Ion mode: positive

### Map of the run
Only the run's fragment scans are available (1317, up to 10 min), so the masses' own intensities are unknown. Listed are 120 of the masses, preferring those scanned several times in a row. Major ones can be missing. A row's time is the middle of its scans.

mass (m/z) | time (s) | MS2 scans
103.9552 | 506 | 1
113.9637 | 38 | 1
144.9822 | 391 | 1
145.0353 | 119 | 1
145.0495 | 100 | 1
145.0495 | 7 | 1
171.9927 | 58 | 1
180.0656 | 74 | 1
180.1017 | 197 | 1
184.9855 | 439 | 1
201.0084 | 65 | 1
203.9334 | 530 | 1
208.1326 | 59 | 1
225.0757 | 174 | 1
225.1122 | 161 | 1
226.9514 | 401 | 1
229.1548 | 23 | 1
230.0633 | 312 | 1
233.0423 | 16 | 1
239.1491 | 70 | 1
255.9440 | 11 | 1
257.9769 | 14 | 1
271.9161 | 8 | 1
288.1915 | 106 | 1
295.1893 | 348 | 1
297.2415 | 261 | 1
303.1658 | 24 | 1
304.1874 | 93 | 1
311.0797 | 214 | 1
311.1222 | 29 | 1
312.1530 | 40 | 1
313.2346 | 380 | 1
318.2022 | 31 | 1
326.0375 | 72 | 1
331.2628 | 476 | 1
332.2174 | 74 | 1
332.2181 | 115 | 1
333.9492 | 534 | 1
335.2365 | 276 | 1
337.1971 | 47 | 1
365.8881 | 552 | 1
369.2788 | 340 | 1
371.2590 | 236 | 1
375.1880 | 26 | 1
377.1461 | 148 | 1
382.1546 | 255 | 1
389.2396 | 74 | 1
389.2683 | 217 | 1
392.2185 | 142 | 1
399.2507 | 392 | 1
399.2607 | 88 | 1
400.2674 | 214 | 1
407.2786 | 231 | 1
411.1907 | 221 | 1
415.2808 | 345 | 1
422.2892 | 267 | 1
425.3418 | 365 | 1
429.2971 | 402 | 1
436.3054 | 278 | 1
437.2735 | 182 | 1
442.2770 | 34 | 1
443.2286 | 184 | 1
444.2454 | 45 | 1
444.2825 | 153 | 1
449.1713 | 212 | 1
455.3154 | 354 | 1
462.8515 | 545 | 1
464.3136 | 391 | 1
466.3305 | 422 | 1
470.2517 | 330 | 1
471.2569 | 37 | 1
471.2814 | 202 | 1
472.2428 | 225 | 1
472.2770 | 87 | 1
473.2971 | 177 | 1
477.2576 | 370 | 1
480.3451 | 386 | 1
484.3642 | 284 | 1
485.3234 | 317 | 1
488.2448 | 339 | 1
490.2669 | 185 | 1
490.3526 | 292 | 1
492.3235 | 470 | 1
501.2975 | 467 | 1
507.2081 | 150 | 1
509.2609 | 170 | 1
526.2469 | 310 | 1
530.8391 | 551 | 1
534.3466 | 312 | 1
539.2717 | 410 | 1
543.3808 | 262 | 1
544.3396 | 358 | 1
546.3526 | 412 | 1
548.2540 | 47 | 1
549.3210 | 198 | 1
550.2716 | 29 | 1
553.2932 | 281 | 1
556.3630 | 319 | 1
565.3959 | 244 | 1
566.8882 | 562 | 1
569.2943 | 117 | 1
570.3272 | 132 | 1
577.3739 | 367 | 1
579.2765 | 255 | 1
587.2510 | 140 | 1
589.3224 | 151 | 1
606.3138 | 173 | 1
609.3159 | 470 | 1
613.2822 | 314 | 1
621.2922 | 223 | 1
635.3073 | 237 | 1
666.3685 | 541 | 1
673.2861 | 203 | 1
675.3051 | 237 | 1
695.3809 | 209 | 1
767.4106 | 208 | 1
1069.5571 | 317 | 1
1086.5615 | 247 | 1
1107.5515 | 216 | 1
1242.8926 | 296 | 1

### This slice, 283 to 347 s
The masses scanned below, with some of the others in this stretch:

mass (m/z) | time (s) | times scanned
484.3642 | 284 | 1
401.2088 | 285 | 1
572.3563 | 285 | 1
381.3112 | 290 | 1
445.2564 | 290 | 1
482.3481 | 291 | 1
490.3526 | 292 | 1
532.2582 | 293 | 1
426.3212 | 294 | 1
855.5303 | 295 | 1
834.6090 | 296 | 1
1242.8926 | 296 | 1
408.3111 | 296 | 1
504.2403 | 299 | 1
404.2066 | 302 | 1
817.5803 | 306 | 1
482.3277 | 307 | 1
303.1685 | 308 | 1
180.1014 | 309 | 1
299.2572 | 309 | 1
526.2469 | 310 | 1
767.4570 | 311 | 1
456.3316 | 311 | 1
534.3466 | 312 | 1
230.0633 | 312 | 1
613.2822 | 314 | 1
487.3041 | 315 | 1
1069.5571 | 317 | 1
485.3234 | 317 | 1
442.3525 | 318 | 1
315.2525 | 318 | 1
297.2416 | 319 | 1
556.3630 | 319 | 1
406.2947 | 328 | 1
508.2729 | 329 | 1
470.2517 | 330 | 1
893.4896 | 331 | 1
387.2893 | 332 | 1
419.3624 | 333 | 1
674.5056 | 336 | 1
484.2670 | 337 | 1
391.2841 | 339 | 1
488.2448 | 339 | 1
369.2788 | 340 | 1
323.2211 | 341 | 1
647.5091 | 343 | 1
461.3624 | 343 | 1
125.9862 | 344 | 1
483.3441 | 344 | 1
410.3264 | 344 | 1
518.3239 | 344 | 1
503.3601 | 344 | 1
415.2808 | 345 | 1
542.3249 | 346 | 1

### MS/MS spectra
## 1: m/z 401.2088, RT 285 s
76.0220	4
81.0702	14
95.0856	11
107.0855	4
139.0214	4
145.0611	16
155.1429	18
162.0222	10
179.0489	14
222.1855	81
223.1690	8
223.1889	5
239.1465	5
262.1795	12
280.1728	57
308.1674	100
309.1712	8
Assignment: Ion C19H33N2O5S+, likely [M+H]+ of C19H32N2O5S; structure open. (p = 0.80)

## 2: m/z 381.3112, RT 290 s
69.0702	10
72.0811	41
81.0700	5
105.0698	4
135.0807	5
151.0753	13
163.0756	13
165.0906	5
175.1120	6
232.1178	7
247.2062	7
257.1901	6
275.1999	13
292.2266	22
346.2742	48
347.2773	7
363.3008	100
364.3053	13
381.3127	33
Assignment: Assigned product ions: 363.3008 C22H39N2O2+, 346.2742 C22H36NO2+, 72.0811 C4H10N+. Composition C22H41N2O3+; not identified further. (p = 0.99)

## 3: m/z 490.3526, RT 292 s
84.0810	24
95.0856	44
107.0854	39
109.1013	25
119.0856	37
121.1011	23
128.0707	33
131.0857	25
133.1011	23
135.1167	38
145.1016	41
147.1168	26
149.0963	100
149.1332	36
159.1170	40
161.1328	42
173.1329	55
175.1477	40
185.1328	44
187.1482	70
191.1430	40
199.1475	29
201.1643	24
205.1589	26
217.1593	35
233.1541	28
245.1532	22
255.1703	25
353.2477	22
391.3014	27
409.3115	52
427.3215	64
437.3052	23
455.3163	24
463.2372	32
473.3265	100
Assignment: Peaks explained: 473.3265 C29H45O5+, 427.3215 C28H43O3+, 409.3115 C28H41O2+, 187.1482 C14H19+, 173.1329 C13H17+, 149.0963 C10H13O+. Composition C29H48NO5+; not identified further. (p = 0.96)

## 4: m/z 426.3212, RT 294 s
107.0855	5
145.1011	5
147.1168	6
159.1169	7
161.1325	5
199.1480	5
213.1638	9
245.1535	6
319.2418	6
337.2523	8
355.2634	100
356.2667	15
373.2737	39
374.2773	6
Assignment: Assigned product ions: 373.2737 C24H37O3+, 355.2634 C24H35O2+, 213.1638 C16H21+. C24H40O5, seen as [M+NH4]+. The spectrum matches cholic acid, CC(CCC(=O)O)C1CCC2C3C(O)CC4CC(O)CCC4(C)C3CC(O)C12C (MSI level 2).

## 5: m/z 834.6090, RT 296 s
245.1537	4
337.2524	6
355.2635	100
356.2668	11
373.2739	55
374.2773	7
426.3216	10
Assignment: Appears at about the same time as scan 4, and the two masses fit one molecule, C24H40O5, as [M+NH4]+ there and [2M+NH4]+ here. That would make the ion C48H84NO10+.

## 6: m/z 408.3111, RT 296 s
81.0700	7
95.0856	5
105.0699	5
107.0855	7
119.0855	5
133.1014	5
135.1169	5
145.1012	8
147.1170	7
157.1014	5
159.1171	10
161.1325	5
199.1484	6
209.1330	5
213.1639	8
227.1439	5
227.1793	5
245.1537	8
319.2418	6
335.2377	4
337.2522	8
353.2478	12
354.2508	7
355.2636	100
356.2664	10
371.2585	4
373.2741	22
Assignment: Neutral losses: H2O + NH3 to 373.2741. Assigned product ions: 373.2741 C24H37O3+, 355.2636 C24H35O2+, 159.1171 C12H15+. Ion C24H42NO4+, likely [M+NH4]+ of C24H38O4; structure open. (p = 0.72).
Possible structures for C24H38O4 [M+NH4]+ (probability): Apocholic acid, CC(CCC(=O)O)C1CCC2=C3CCC4CC(O)CCC4(C)C3CC(O)C21C, p=15%; 7alpha-hydroxy-3-oxo-5beta-cholan-24-oate, CC(CCC(=O)O)C1CCC2C3C(O)CC4CC(=O)CCC4(C)C3CCC12C, p=15%; not listed, p=70%

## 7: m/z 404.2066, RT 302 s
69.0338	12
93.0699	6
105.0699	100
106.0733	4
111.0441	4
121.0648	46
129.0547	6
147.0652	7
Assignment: Fragment formulas: 147.0652 C6H11O4+, 129.0547 C6H9O3+, 121.0648 C8H9O+, 105.0699 C8H9+, 93.0699 C7H9+, 69.0338 C4H5O+. Ion C22H30NO6+, likely [M+NH4]+ of C22H26O6; structure open. (p = 0.98).
Possible structures for C22H26O6 [M+NH4]+ (probability): Cc1ccc(C2OC3COC(c4ccc(C)cc4)OC3C(C(O)CO)O2)cc1, p=47%; Cc1ccc(C2OCC(C(O)C(O)C3COC(c4ccc(C)cc4)O3)O2)cc1, p=9%; Cc1ccccc1C1OC2COC(c3ccccc3C)OC2C(C(O)CO)O1, p=4%; Cc1ccc(C2OCC(C3OC(c4ccc(C)cc4)OC3C(O)CO)O2)cc1, p=3%; not listed, p=37%

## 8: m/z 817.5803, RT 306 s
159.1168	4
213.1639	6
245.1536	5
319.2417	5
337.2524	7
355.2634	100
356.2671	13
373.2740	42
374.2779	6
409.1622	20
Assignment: Assigned product ions: 373.2740 C24H37O3+, 355.2634 C24H35O2+, 337.2524 C24H33O+, 213.1639 C16H21+. Composition C48H81O10+; not identified further. (p = 1.00)

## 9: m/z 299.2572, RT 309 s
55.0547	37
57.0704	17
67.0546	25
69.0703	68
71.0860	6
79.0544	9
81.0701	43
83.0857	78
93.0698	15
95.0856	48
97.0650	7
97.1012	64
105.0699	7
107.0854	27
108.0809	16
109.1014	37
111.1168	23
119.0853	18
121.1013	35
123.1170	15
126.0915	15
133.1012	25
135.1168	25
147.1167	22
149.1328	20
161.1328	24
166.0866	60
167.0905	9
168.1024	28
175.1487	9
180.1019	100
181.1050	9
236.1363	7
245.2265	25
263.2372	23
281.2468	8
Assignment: Neutral losses: 2 H2O to 263.2372, 3 H2O to 245.2265. Fragment formulas: 83.0857 C6H11+, 69.0703 C5H9+. Composition C18H35O3+; not identified further. (p = 1.00).
Possible structures for C18H34O3 [M+H]+ (probability): FA 18:1+1O, CCCCCCCCC1OC1CCCCCCCC(=O)O, p=7%; not listed, p=93%

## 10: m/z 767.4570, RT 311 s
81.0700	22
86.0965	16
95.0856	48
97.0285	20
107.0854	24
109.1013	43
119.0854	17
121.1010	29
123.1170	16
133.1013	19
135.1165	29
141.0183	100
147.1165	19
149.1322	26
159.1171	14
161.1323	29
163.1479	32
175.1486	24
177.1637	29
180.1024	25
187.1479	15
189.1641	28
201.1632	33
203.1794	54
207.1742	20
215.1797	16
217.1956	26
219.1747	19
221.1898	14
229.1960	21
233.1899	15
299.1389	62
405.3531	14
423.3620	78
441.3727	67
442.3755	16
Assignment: Small ions: 163.1479 C12H19+, 161.1323 C12H17+, 135.1165 C10H15+, 109.1013 C8H13+, 95.0856 C7H11+. No formula scored well. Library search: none.

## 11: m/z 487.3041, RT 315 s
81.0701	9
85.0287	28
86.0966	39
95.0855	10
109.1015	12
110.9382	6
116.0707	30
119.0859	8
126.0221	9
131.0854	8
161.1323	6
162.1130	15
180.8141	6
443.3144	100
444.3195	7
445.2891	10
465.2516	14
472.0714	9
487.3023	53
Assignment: Neutral losses: CO2 to 443.3144. Small ions: 162.1130 C7H16NO3+, 116.0707 C5H10NO2+, 109.1015 C8H13+, 86.0966 C5H12N+, 85.0287 C4H5O2+. Commonly read as 86.0966 (leucine or isoleucine immonium), though other structures fit. No formula scored well. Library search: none.

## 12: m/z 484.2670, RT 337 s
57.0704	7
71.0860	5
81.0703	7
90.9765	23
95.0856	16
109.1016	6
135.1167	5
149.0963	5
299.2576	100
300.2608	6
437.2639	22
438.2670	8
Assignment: Fragment formulas: 299.2576 C18H35O3+, 149.0963 C10H13O+, 109.1016 C8H13+, 95.0856 C7H11+, 81.0703 C6H9+, 57.0704 C4H9+. Composition C21H43NO9P+; not identified further. (p = 1.00) Likely class: Glycerophospholipids.

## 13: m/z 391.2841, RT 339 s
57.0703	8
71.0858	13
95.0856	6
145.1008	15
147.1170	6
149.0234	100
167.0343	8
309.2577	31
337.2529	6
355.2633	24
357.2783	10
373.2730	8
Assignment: Neutral losses: 2 H2O to 355.2633. Fragment formulas: 355.2633 C24H35O2+, 309.2577 C23H33+, 149.0234 C8H5O3+. Likely 12-Ketolithocholic acid, CC(CCC(=O)O)C1CCC2C3CCC4CC(O)CCC4(C)C3CC(=O)C12C or a close isomer (C24H38O4, [M+H]+). (p = 0.75). Likely class: Steroids and steroid derivatives.
Possible structures for C24H38O4 [M+H]+ (probability): 12-Ketolithocholic acid, CC(CCC(=O)O)C1CCC2C3CCC4CC(O)CCC4(C)C3CC(=O)C12C, p=29%; 3beta-Hydroxy-11-oxo-5beta-cholan-24-oic Acid, CC(CCC(=O)O)C1CCC2C3CCC4CC(O)CCC4(C)C3C(=O)CC12C, p=12%; 3alpha,7beta-Dihydroxy-5beta-chol-22-en-24-oic Acid, CC(C=CC(=O)O)C1CCC2C3C(O)CC4CC(O)CCC4(C)C3CCC12C, p=6%; 7beta-Hydroxy-12-oxo-5beta-cholan-24-oic Acid, CC(CCC(=O)O)C1CCC2C3C(O)CC4CCCCC4(C)C3CC(=O)C12C, p=5%; not listed, p=48%

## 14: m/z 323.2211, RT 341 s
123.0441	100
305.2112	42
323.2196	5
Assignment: Assigned ions: 305.2112 C19H29O3+, 123.0441 C7H7O2+. Ion C19H31O4+, likely [M+H]+ of C19H30O4; structure open. (p = 0.95).
Possible structures for C19H30O4 [M+H]+ (probability): O=C(O)CCCCCCCCCCCCc1cc(O)cc(O)c1 (in silico), p=17%; not listed, p=83%

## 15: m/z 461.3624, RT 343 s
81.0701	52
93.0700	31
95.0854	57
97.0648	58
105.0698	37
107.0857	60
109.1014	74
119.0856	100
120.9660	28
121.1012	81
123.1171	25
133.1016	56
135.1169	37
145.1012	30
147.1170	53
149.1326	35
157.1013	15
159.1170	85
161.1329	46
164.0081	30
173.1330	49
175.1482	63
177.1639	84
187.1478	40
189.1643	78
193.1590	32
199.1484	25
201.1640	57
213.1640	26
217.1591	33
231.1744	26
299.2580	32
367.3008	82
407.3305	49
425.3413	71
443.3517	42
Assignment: Assigned product ions: 159.1170 C12H15+, 119.0856 C9H11+. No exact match. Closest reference: Panaxatriol, CC1(C)CCCC(C)(C2CCC3(C)C2C(O)CC2C4(C)CCC(O)C(C)(C)C4C(O)CC23C)O1 ([M+H-H2O]+ 459.3833), shifted by +1.9793 (+O -CH2). That gives C29H49O4+. The formula is firmer than the structure.

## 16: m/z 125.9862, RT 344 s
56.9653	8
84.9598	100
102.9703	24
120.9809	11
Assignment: Probably not a sample metabolite as such: calcium adduct ion, CaC3H4NO2+. (p = 0.65)

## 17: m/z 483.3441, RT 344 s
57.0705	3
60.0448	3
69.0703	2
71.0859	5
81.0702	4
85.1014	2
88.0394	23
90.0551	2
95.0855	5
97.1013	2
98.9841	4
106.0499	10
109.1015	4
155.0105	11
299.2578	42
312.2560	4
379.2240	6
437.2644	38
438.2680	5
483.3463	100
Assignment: Composition C29H48NaO4+; not identified further. Another ion of the same compound would help confirm this.

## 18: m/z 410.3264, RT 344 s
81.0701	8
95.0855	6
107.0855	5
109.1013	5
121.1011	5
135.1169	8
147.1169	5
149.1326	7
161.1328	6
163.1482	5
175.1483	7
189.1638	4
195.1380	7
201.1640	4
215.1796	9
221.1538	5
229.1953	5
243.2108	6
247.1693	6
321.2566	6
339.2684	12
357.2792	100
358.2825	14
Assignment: Assigned product ions: 357.2792 C24H37O2+, 339.2684 C24H35O+, 215.1796 C16H23+. C24H40O4, seen as [M+NH4]+. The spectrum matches Deoxycholic acid, CC(CCC(=O)O)C1CCC2C3CCC4CC(O)CCC4(C)C3CC(O)C12C (MSI level 2). Could also be ChenoDeoxyCholic acid (CC(CCC(=O)O)C1CCC2C3C(O)CC4CC(O)CCC4(C)C3CCC12C).

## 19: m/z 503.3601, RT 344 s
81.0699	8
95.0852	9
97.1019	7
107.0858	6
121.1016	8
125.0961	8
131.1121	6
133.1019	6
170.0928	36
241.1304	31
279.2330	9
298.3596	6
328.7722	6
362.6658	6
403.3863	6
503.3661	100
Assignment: Small ions: 125.0961 C8H13O+, 121.1016 C9H13+, 97.1019 C7H13+, 95.0852 C7H11+, 81.0699 C6H9+. No formula scored well. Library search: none.

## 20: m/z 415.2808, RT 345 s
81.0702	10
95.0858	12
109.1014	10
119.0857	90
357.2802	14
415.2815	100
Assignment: Comes out with scan 18, and together they fit one molecule, C24H40O4, as [M+NH4]+ there and [M+Na]+ here. Peaks explained: 357.2802 C24H37O2+, 119.0857 C9H11+, 95.0858 C7H11+. Likely Deoxycholic acid, CC(CCC(=O)O)C1CCC2C3CCC4CC(O)CCC4(C)C3CC(O)C12C or a close isomer (C24H40O4, [M+Na]+). (p = 0.76). Likely class: Steroids and steroid derivatives.
Possible structures for C24H40O4 [M+Na]+ (probability): Deoxycholic acid, CC(CCC(=O)O)C1CCC2C3CCC4CC(O)CCC4(C)C3CC(O)C12C, p=44%; Isodeoxycholic acid, CC(CCC(=O)O)C1CCC2C3C(O)CC4CCCCC4(C)C3CC(O)C12C, p=10%; CC(CCC(=O)O)C1CCC2C3CCC4CC(O)CCC4(C)C3C(O)CC12C, p=9%; Hyodeoxycholic acid, CC(CCC(=O)O)C1CCC2C3CC(O)C4CC(O)CCC4(C)C3CCC12C, p=6%; ChenoDeoxyCholic acid, CC(CCC(=O)O)C1CCC2C3C(O)CC4CC(O)CCC4(C)C3CCC12C, p=5%; not listed, p=26%

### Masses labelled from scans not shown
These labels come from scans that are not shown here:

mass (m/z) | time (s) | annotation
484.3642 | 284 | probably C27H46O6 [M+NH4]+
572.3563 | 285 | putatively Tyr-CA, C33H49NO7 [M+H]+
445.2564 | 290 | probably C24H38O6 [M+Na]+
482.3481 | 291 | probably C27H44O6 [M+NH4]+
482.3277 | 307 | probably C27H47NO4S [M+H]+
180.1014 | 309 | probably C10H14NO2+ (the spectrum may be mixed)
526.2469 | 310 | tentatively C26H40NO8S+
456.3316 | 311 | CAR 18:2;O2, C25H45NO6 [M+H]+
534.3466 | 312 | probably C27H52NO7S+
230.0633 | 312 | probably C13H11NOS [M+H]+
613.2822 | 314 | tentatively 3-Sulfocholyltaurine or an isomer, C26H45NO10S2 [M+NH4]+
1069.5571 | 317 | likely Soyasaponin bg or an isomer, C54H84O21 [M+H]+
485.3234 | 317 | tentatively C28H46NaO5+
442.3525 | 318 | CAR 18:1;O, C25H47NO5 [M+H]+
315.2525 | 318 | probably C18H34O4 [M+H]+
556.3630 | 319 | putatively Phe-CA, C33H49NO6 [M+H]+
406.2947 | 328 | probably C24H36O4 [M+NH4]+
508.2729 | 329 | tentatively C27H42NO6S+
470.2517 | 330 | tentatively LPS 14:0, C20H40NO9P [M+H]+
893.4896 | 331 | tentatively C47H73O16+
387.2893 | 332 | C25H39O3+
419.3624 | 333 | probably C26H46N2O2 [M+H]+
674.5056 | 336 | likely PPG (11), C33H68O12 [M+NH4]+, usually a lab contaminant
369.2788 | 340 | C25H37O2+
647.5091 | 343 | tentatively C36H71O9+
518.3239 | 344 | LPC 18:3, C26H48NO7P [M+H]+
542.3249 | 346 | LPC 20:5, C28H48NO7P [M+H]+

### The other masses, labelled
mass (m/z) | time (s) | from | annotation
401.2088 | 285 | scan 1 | probably C19H32N2O5S [M+H]+
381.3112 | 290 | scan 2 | C22H41N2O3+
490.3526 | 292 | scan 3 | C29H48NO5+
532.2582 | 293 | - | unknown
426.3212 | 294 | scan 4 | putatively cholic acid, C24H40O5 [M+NH4]+
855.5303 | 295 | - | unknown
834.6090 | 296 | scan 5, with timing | probably [2M+NH4]+ of the molecule that gives 426.3212 (putatively cholic acid)
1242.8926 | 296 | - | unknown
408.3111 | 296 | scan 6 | probably C24H38O4 [M+NH4]+
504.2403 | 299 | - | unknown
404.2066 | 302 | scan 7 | probably C22H26O6 [M+NH4]+
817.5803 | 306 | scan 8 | C48H81O10+
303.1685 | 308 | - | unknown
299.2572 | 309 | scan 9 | C18H35O3+
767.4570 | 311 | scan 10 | unknown
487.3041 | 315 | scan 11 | unknown
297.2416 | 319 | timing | probably [M+H-H2O]+ of the molecule that gives 315.2525 (C18H34O4)
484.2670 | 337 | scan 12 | C21H43NO9P+
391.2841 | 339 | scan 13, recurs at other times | likely 12-Ketolithocholic acid or an isomer, C24H38O4 [M+H]+ (perhaps background, or a peak's tail)
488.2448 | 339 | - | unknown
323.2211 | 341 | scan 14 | probably C19H30O4 [M+H]+
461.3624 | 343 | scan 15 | C29H49O4+
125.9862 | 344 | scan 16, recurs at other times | probably a calcium adduct ion (perhaps background, or a peak's tail)
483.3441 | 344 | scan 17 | probably C29H48NaO4+
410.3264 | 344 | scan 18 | putatively Deoxycholic acid or an isomer, C24H40O4 [M+NH4]+
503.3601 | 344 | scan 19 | unknown
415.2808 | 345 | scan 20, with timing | probably [M+Na]+ of the molecule that gives 410.3264 (putatively Deoxycholic acid or an isomer)

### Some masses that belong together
- At 294 s, 2 masses probably come from one molecule, putatively cholic acid (C24H40O5): 426.3212 [M+NH4]+ and 834.6090 [2M+NH4]+.
- At 318 s, 2 masses probably come from one molecule, C18H34O4: 315.2525 [M+H]+ and 297.2416 [M+H-H2O]+.
- At 344 s, 2 masses probably come from one molecule, putatively Deoxycholic acid or an isomer (C24H40O4): 410.3264 [M+NH4]+ and 415.2808 [M+Na]+.